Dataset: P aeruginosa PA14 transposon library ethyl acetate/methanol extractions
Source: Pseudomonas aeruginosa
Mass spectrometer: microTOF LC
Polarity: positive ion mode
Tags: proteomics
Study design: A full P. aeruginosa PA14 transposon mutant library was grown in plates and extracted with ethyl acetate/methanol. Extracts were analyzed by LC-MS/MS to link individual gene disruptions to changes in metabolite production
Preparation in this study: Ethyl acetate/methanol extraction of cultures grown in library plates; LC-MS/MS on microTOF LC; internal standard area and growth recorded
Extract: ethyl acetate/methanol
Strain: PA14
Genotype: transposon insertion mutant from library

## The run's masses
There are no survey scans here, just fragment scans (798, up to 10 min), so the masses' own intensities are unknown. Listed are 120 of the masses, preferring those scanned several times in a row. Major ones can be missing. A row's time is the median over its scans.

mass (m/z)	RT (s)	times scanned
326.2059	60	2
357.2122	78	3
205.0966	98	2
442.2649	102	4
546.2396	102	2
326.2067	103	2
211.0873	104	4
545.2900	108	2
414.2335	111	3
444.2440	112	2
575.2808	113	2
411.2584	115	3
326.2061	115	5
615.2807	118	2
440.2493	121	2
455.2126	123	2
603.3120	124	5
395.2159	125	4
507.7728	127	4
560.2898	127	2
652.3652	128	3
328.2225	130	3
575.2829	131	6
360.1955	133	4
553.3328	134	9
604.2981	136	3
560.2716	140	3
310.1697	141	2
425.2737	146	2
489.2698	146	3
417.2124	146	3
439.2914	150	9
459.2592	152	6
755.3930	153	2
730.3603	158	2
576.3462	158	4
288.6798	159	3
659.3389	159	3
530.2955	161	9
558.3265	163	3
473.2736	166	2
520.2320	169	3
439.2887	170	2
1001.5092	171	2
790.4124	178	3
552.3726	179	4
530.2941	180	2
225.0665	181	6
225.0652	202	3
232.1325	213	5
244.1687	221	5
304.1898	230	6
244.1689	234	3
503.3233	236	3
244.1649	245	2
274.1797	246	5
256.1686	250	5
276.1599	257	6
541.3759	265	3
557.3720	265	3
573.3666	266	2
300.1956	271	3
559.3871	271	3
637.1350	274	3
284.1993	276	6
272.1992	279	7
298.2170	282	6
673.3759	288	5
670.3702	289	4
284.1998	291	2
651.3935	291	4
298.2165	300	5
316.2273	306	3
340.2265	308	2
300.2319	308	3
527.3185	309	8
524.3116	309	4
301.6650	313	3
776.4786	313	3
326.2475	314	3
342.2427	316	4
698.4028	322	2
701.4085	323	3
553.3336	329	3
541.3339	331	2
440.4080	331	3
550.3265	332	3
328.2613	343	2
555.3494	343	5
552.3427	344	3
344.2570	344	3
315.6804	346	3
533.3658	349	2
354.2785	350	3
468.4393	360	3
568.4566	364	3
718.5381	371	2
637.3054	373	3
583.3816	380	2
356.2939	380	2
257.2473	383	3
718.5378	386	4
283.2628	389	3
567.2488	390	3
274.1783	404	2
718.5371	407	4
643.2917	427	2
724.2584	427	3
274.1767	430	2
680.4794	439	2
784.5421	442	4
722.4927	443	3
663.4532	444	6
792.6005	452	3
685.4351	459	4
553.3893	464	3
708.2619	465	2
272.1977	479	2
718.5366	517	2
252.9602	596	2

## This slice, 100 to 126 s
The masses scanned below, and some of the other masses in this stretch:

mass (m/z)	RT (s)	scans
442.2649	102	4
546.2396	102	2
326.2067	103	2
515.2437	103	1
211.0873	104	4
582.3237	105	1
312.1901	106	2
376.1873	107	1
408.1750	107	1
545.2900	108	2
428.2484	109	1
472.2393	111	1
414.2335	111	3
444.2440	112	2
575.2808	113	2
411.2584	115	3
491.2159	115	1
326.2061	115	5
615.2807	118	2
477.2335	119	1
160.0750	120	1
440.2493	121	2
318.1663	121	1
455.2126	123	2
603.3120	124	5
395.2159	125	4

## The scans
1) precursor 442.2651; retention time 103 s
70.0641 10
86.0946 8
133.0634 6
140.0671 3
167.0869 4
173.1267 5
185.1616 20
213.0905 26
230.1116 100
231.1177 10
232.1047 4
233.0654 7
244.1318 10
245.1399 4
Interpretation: C20H36N5O6+; most likely C20H35N5O6 as [M+H]+. No structure assigned.
Peaks: 70.0641 = C4H8N+; 86.0946 = C5H12N+; 213.0905 = C14H13O2+; 233.0654 = C10H9N4O3+; 244.1318 = C10H18N3O4+
Structure candidates for C20H35N5O6 [M+H]+, most likely first: CCC(C)C(N)C(=O)NC(C(=O)N1CCCC1C(=O)NC(CC(N)=O)C(=O)O)C(C)C (in silico) (0.10); CC(C)CC(N)C(=O)NC(C(=O)N1CCCC1C(=O)NC(CC(N)=O)C(=O)O)C(C)C (in silico) (0.05); none of these (0.85)

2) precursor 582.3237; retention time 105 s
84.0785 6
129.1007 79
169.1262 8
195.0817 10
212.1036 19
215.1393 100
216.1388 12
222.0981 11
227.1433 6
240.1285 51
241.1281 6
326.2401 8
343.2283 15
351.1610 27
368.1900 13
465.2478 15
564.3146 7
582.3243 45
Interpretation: C26H44N7O8+; most likely C26H43N7O8 as [M+H]+. No structure assigned. This scan alone may not settle the call.
Peaks: 212.1036 = C9H14N3O3+; 215.1393 = C10H19N2O3+; 216.1388 = C14H18NO+; 227.1433 = C16H19O+; 240.1285 = C6H18N5O5+; 351.1610 = C11H23N6O7+; 564.3146 = C26H42N7O7+ (H2O lost); 582.3243 = C26H44N7O8+ precursor

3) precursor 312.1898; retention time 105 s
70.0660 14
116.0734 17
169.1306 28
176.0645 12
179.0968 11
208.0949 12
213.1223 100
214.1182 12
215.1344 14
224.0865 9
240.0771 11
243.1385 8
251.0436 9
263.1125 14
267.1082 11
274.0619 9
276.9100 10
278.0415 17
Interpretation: [M+H]+ of C15H25N3O4; probably Val-pro-pro, CC(C)C(N)C(=O)N1CCCC1C(=O)N1CCCC1C(=O)O or a near isomer.
Peaks: 70.0660 = C4H8N+; 176.0645 = C5H10N3O4+; 208.0949 = C11H14NO3+; 213.1223 = C10H17N2O3+ (C5H9NO lost); 214.1182 = C9H16N3O3+ (C6H10O lost)

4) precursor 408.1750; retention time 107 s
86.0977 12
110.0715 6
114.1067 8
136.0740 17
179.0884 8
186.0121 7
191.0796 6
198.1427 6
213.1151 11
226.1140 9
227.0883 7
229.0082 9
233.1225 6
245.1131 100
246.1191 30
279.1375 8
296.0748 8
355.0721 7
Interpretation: Tentative composition C19H26N3O7+.
Peaks: 86.0977 = C5H12N+; 110.0715 = C5H8N3+; 136.0740 = C8H10NO+; 191.0796 = C10H11N2O2+; 227.0883 = C6H15N2O7+; 229.0082 = C7H5N2O7+; 245.1131 = C10H17N2O5+; 296.0748 = C13H14NO7+
Structure candidates for C19H25N3O7 [M+H]+, most likely first: Tyr-Pro-Glu, NC(Cc1ccc(O)cc1)C(=O)N1CCCC1C(=O)NC(CCC(=O)O)C(=O)O (0.21); COC(=O)CC(NC(=O)C1CCCN1C(=O)C(N)Cc1ccc(O)cc1)C(=O)O (in silico) (0.03); none of these (0.76)

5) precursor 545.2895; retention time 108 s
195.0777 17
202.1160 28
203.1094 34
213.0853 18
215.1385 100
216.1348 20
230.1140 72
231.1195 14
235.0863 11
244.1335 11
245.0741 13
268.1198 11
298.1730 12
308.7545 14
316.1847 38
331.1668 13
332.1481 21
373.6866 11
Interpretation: C23H41N6O9+; most likely C23H40N6O9 as [M+H]+. No structure assigned. Likely class: Carboxylic acids and derivatives. This scan alone may not settle the call.
Peaks: 195.0777 = C9H11N2O3+; 215.1385 = C10H19N2O3+; 216.1348 = C9H18N3O3+; 230.1140 = C9H16N3O4+; 235.0863 = C15H11N2O+; 244.1335 = C15H18NO2+; 332.1481 = C13H22N3O7+
Structure candidates for C23H40N6O9 [M+H]+, most likely first: CC(C)C(NC(=O)C1CCCN1C(=O)C(NC(=O)C(CCC(N)=O)NC(=O)C(N)C(C)O)C(C)O)C(=O)O (in silico) (0.19); none of these (0.81)

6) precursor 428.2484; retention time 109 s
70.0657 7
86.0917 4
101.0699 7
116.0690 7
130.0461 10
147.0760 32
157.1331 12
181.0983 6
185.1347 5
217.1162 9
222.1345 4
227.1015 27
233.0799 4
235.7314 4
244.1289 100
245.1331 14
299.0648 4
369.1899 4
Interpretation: C19H34N5O6+; most likely C19H33N5O6 as [M+H]+. No structure assigned. This scan alone may not settle the call.
Peaks: 70.0657 = C4H8N+; 101.0699 = C4H9N2O+; 147.0760 = C5H11N2O3+; 157.1331 = C8H17N2O+; 181.0983 = C9H13N2O2+; 227.1015 = C10H15N2O4+; 244.1289 = C10H18N3O4+
Structure candidates for C19H33N5O6 [M+H]+, most likely first: CCC(C)C(NC(=O)C(C)N)C(=O)N1CCCC1C(=O)NC(CCC(N)=O)C(=O)O (in silico) (0.09); CC(C)CC(NC(=O)C(C)N)C(=O)N1CCCC1C(=O)NC(CCC(N)=O)C(=O)O (in silico) (0.06); none of these (0.85)

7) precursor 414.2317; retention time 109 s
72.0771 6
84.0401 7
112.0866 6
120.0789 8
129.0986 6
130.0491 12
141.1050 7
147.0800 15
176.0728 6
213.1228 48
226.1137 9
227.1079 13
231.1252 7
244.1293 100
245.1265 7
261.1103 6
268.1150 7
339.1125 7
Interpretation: C18H32N5O6+; most likely C18H31N5O6 as [M+H]+. No structure assigned. Likely class: Polypeptides. This scan alone may not settle the call.
Peaks: 112.0866 = C5H10N3+; 120.0789 = C8H10N+; 130.0491 = C5H8NO3+; 147.0800 = C10H11O+; 213.1228 = C10H17N2O3+; 226.1137 = C5H16N5O5+; 227.1079 = C15H15O2+; 244.1293 = C10H18N3O4+; 245.1265 = C9H17N4O4+; 268.1150 = C13H18NO5+
Structure candidates for C18H31N5O6 [M+H]+, most likely first: CCC(C)C(NC(=O)CN)C(=O)N1CCCC1C(=O)NC(CCC(N)=O)C(=O)O (in silico) (0.10); CC(C)CC(NC(=O)CN)C(=O)N1CCCC1C(=O)NC(CCC(N)=O)C(=O)O (in silico) (0.09); none of these (0.81)

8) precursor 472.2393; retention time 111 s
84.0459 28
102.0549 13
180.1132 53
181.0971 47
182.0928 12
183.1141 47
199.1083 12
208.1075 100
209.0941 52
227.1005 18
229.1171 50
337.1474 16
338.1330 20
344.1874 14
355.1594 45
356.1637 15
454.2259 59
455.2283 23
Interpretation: Tentative composition C20H34N5O8+. This scan alone may not settle the call.
Peaks: 84.0459 = C4H6NO+; 102.0549 = C4H8NO2+; 180.1132 = C9H14N3O+; 181.0971 = C9H13N2O2+; 182.0928 = C8H12N3O2+; 183.1141 = C9H15N2O2+; 199.1083 = C9H15N2O3+; 208.1075 = C10H14N3O2+; 229.1171 = C10H17N2O4+; 355.1594 = C15H23N4O6+; 454.2259 = C20H32N5O7+ (H2O lost)

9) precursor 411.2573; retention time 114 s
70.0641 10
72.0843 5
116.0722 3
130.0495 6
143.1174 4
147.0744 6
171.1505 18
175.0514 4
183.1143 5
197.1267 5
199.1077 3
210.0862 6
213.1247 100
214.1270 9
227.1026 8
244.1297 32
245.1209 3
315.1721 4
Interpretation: C20H35N4O5+; most likely C20H34N4O5 as [M+H]+. No structure assigned.
Peaks: 70.0641 = C4H8N+; 130.0495 = C5H8NO3+; 171.1505 = C9H19N2O+; 183.1143 = C9H15N2O2+; 210.0862 = C9H12N3O3+; 213.1247 = C10H17N2O3+; 227.1026 = C10H15N2O4+; 244.1297 = C10H18N3O4+
Structure candidates for C20H34N4O5 [M+H]+, most likely first: CC(C)C(N)C(=O)NC(C(=O)N1CCCC1C(=O)N1CCCC1C(=O)O)C(C)C (0.15); none of these (0.85)

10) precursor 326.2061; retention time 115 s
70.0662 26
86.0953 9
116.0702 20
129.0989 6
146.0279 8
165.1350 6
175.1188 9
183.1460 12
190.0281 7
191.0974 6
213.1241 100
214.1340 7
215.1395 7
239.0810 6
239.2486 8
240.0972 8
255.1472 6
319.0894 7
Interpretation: C16H28N3O4+; most likely C16H27N3O4 as [M+H]+. No structure assigned.
Peaks: 70.0662 = C4H8N+; 86.0953 = C5H12N+; 116.0702 = C5H10NO2+; 213.1241 = C10H17N2O3+; 214.1340 = C13H16N3+; 215.1395 = C10H19N2O3+; 240.0972 = C10H14N3O4+ (C6H14 lost); 255.1472 = C16H19N2O+
Structure candidates for C16H27N3O4 [M+H]+, most likely first: Ile-Pro-Pro, CCC(C)C(N)C(=O)N1CCCC1C(=O)N1CCCC1C(=O)O (0.31); Leu-Pro-Pro, CC(C)CC(N)C(=O)N1CCCC1C(=O)N1CCCC1C(=O)O (0.28); Pro-Ile-Pro, CCC(C)C(NC(=O)C1CCCN1)C(=O)N1CCCC1C(=O)O (0.03); none of these (0.38)

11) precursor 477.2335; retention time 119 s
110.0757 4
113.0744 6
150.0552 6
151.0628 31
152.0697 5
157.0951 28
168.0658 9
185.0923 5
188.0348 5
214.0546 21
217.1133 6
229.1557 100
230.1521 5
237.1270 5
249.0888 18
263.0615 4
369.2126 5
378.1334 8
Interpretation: C20H37N4O7S+; most likely C20H36N4O7S as [M+H]+. No structure assigned.
Peaks: 150.0552 = C8H8NO2+; 152.0697 = C8H10NO2+; 168.0658 = C8H10NO3+; 185.0923 = C8H13N2O3+; 214.0546 = C9H12NO3S+; 229.1557 = C11H21N2O3+; 378.1334 = C14H24N3O7S+ (C6H13N lost)

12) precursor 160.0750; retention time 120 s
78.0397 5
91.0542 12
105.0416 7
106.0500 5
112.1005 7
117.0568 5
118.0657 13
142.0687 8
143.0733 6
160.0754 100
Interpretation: C10H10NO+; most likely C10H9NO as [M+H]+. No structure assigned.
Peaks: 91.0542 = C7H7+ (C3H3NO lost); 118.0657 = C8H8N+ (C2H2O lost); 160.0754 = C10H10NO+ precursor
Structure candidates for C10H9NO [M+H]+, most likely first: N-Acetylindole, CC(=O)n1ccc2ccccc21 (0.20); none of these (0.80)

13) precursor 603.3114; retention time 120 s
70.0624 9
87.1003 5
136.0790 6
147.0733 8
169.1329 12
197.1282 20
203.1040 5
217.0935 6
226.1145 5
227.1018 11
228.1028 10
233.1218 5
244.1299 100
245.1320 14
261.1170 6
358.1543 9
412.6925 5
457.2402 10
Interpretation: Tentative composition C29H43N6O8+. This scan alone may not settle the call.
Peaks: 169.1329 = C9H17N2O+; 197.1282 = C10H17N2O2+; 217.0935 = C7H13N4O4+; 226.1145 = C5H16N5O5+; 228.1028 = C14H14NO2+; 233.1218 = C8H17N4O4+; 244.1299 = C10H18N3O4+; 358.1543 = C17H20N5O4+
Structure candidates for C29H42N6O8 [M+H]+, most likely first: CC(C)C(N)C(=O)N1CCCC1C(=O)NC(Cc1ccc(O)cc1)C(=O)N1CCCC1C(=O)NC(CCC(N)=O)C(=O)O (0.24); none of these (0.76)

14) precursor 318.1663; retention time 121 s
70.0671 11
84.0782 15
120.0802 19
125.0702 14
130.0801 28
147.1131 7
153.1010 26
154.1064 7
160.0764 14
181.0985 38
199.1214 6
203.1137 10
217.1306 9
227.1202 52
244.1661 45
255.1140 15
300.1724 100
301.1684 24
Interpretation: Tentative composition C13H24N3O6+. The call may need more than this one scan. Some main peaks are unassigned, so the spectrum may be mixed.

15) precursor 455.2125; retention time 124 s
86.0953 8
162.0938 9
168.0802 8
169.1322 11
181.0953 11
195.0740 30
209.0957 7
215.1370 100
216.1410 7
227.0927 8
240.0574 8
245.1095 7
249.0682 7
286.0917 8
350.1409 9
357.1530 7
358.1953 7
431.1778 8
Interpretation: C20H31N4O8+; most likely C20H30N4O8 as [M+H]+. No structure assigned. Likely class: Polypeptides. This scan alone may not settle the call.
Peaks: 86.0953 = C5H12N+; 168.0802 = C12H10N+; 169.1322 = C9H17N2O+; 181.0953 = C9H13N2O2+; 209.0957 = C15H13O+; 215.1370 = C10H19N2O3+; 286.0917 = C12H16NO7+; 358.1953 = C16H28N3O6+ (C4H3NO2 lost)
Structure candidates for C20H30N4O8 [M+H]+, most likely first: CC(C)C(NC(=O)C1CCCN1C(=O)C(CCC(=O)O)NC(=O)C1CCC(=O)N1)C(=O)O (in silico) (0.18); none of these (0.82)

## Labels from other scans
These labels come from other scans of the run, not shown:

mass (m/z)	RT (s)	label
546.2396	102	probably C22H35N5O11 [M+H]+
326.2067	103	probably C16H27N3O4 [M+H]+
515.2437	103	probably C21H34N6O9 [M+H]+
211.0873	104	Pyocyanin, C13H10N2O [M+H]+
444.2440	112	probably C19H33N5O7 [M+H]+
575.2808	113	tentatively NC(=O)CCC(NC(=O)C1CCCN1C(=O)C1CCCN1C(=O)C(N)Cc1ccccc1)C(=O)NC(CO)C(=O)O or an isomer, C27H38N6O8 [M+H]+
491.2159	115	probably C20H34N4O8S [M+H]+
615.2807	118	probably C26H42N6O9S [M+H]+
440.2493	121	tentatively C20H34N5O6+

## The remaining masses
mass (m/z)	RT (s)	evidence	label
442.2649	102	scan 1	probably C20H35N5O6 [M+H]+
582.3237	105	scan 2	probably C26H43N7O8 [M+H]+
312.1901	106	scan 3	likely Val-pro-pro or an isomer, C15H25N3O4 [M+H]+
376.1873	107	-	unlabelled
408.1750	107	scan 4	tentatively C19H26N3O7+
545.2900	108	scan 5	probably C23H40N6O9 [M+H]+
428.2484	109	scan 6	probably C19H33N5O6 [M+H]+
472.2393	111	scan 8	tentatively C20H34N5O8+
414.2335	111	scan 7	probably C18H31N5O6 [M+H]+
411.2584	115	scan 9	probably C20H34N4O5 [M+H]+
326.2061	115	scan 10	probably C16H27N3O4 [M+H]+
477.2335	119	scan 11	probably C20H36N4O7S [M+H]+
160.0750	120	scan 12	probably C10H9NO [M+H]+
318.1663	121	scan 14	tentatively C13H24N3O6+ (the spectrum may be mixed)
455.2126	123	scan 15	probably C20H30N4O8 [M+H]+
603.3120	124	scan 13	tentatively C29H43N6O8+
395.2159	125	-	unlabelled